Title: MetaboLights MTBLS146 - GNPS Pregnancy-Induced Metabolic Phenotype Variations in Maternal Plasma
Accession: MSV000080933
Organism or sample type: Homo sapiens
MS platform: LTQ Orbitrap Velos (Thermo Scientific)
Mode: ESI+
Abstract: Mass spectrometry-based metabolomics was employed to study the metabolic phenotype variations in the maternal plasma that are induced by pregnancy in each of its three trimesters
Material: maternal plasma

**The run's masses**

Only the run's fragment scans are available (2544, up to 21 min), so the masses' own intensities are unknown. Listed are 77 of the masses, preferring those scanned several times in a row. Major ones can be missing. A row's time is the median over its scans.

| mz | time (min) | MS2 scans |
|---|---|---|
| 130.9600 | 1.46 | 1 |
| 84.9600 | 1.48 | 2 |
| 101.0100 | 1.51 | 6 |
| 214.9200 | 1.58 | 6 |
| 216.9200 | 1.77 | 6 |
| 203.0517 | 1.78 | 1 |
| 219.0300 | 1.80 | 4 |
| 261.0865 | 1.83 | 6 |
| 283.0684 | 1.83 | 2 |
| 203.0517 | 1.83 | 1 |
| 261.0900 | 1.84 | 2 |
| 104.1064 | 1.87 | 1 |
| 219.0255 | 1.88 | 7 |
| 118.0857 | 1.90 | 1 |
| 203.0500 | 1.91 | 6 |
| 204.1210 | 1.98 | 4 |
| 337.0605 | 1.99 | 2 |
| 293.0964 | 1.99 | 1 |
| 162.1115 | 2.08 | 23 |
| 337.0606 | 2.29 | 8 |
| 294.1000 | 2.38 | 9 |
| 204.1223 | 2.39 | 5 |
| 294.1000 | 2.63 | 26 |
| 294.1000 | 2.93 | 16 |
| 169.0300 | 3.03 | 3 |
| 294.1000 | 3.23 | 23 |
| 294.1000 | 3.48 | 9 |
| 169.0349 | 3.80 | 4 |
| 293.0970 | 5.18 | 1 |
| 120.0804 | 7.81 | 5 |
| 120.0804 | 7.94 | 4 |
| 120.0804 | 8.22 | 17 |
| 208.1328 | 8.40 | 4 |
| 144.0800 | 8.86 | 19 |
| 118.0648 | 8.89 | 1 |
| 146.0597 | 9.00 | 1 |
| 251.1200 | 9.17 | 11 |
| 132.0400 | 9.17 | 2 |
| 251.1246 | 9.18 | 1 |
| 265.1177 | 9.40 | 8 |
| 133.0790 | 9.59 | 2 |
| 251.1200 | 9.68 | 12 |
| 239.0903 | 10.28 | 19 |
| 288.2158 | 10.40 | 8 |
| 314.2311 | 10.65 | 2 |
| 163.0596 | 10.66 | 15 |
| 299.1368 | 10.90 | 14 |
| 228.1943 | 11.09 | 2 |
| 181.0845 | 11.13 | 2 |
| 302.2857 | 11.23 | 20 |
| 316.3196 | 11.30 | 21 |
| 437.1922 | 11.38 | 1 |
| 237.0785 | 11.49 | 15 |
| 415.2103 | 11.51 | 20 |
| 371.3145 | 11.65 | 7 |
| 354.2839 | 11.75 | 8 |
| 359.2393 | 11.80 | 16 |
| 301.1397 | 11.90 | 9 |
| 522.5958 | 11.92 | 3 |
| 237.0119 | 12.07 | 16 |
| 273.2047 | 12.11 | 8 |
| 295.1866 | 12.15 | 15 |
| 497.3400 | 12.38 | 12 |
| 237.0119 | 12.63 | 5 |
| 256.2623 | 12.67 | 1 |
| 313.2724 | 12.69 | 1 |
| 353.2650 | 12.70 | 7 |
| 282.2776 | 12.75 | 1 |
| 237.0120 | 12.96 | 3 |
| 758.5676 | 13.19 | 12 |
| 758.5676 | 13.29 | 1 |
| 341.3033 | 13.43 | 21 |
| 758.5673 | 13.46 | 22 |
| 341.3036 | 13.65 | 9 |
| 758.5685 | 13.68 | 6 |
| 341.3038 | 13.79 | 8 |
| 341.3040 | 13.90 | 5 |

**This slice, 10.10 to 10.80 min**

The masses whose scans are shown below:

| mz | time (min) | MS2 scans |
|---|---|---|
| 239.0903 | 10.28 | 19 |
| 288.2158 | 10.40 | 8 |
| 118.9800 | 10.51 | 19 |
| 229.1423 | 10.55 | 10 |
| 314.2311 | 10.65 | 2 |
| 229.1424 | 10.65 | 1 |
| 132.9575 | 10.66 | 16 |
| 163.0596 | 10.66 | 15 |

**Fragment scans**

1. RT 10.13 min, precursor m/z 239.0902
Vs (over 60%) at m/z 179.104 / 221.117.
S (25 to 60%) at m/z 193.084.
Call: Ion formula probably C12H15O5+. A better scan would help confirm this. Some main peaks are unassigned, so the spectrum may be mixed.

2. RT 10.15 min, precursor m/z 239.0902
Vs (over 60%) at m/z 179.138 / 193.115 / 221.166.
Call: Ion formula probably C12H15O5+. A better scan would help confirm this. Some main peaks are unassigned, so the spectrum may be mixed.

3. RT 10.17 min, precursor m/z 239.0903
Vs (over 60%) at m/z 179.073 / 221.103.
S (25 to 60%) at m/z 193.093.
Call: Ion formula probably C12H15O5+. A better scan would help confirm this. Some main peaks are unassigned, so the spectrum may be mixed.

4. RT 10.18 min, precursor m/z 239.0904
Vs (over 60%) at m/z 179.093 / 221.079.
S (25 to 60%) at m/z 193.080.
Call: Ion formula probably C12H15O5+. A better scan would help confirm this.

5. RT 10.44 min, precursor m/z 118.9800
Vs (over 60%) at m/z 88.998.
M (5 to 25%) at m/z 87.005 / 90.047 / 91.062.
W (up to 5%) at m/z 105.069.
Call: Reads as inorganic or metal-containing ion. A better scan would help confirm this.

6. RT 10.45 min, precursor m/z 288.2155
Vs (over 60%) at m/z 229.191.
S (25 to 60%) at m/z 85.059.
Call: Ion formula probably C15H30NO4+. A better scan would help confirm this. Some main peaks are unassigned, so the spectrum may be mixed.

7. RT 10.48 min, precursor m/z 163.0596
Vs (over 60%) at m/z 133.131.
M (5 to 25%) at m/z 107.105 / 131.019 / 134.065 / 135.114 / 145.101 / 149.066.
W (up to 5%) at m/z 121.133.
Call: Ion formula probably C6H11O5+. A better scan would help confirm this. Some main peaks are unassigned, so the spectrum may be mixed.

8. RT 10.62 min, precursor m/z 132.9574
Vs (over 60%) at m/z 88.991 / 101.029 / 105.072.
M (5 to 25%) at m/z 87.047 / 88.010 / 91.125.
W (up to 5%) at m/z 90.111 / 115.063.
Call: Reads as inorganic or metal-containing ion. A better scan would help confirm this.

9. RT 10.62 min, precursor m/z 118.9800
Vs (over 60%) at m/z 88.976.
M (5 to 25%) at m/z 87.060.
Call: Reads as inorganic or metal-containing ion. A better scan would help confirm this.

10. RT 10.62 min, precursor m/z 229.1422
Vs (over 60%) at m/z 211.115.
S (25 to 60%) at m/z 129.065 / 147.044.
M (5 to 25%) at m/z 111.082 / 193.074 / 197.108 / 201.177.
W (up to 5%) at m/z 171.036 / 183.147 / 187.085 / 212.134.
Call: Ion formula probably C12H21O4+. A better scan would help confirm this. Some main peaks are unassigned, so the spectrum may be mixed.

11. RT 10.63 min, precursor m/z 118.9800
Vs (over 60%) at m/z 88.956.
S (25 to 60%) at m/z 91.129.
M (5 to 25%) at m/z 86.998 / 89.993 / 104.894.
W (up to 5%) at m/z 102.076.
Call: Reads as inorganic or metal-containing ion. A better scan would help confirm this.

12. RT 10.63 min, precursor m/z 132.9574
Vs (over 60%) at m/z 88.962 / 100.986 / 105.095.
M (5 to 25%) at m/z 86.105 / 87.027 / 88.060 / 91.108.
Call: Reads as inorganic or metal-containing ion. A better scan would help confirm this.

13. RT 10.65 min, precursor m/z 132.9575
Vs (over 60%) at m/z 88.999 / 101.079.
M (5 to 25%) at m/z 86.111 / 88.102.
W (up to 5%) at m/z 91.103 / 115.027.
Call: Reads as inorganic or metal-containing ion. A better scan would help confirm this.

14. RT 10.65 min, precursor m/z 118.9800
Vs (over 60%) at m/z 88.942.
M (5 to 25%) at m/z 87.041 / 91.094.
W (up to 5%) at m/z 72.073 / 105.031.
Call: Reads as inorganic or metal-containing ion. A better scan would help confirm this.

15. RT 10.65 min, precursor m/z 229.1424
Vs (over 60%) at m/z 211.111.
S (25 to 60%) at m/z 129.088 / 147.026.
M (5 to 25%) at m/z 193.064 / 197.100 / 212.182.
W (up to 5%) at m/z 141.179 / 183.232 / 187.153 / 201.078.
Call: Ion formula probably C12H21O4+. A better scan would help confirm this. Some main peaks are unassigned, so the spectrum may be mixed.

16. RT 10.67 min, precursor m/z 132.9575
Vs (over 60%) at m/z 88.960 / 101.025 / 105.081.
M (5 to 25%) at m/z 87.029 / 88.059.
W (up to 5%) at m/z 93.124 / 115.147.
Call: Reads as inorganic or metal-containing ion. A better scan would help confirm this.

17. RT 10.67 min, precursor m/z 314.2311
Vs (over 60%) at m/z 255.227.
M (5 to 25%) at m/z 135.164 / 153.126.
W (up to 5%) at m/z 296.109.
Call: Ion formula probably C17H32NO4+. A better scan would help confirm this. Some main peaks are unassigned, so the spectrum may be mixed.

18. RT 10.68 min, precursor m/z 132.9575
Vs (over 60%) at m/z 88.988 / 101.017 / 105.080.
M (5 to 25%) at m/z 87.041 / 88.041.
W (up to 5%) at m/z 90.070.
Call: Reads as inorganic or metal-containing ion. A better scan would help confirm this.

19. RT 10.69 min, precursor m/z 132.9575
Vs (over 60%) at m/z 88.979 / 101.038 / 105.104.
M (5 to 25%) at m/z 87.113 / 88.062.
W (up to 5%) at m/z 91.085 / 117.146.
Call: Reads as inorganic or metal-containing ion. A better scan would help confirm this.

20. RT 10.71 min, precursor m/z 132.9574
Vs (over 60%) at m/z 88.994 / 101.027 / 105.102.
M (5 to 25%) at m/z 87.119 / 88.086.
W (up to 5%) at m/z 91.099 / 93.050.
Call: Reads as inorganic or metal-containing ion. A better scan would help confirm this.

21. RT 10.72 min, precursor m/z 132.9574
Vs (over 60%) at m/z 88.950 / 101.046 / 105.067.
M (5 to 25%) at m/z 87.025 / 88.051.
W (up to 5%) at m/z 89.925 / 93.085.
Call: Reads as inorganic or metal-containing ion. A better scan would help confirm this.

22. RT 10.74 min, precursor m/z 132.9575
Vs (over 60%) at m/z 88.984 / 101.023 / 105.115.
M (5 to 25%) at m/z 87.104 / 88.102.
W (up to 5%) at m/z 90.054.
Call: Reads as inorganic or metal-containing ion. A better scan would help confirm this.

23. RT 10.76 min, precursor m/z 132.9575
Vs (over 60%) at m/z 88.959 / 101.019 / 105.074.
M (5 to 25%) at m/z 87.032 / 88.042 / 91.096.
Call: Reads as inorganic or metal-containing ion. A better scan would help confirm this.

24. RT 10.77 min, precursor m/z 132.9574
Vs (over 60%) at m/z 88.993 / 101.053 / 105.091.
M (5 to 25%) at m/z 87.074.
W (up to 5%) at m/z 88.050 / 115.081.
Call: Reads as inorganic or metal-containing ion. A better scan would help confirm this.

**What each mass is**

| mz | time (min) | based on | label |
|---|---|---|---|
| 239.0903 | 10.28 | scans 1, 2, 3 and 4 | tentatively C12H15O5+ (the spectrum may be mixed) |
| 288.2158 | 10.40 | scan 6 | tentatively C15H30NO4+ (the spectrum may be mixed) |
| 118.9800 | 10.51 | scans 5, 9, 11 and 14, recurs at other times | probably an inorganic or metal-containing ion (perhaps background, or a peak's tail) |
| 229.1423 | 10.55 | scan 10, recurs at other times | tentatively C12H21O4+ (the spectrum may be mixed) (perhaps background, or a peak's tail) |
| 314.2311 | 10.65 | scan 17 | tentatively C17H32NO4+ (the spectrum may be mixed) |
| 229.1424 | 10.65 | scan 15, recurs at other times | tentatively C12H21O4+ (the spectrum may be mixed) (perhaps background, or a peak's tail) |
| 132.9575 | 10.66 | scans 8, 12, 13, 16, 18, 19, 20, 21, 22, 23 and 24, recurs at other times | probably an inorganic or metal-containing ion (perhaps background, or a peak's tail) |
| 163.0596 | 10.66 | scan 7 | tentatively C6H11O5+ (the spectrum may be mixed) |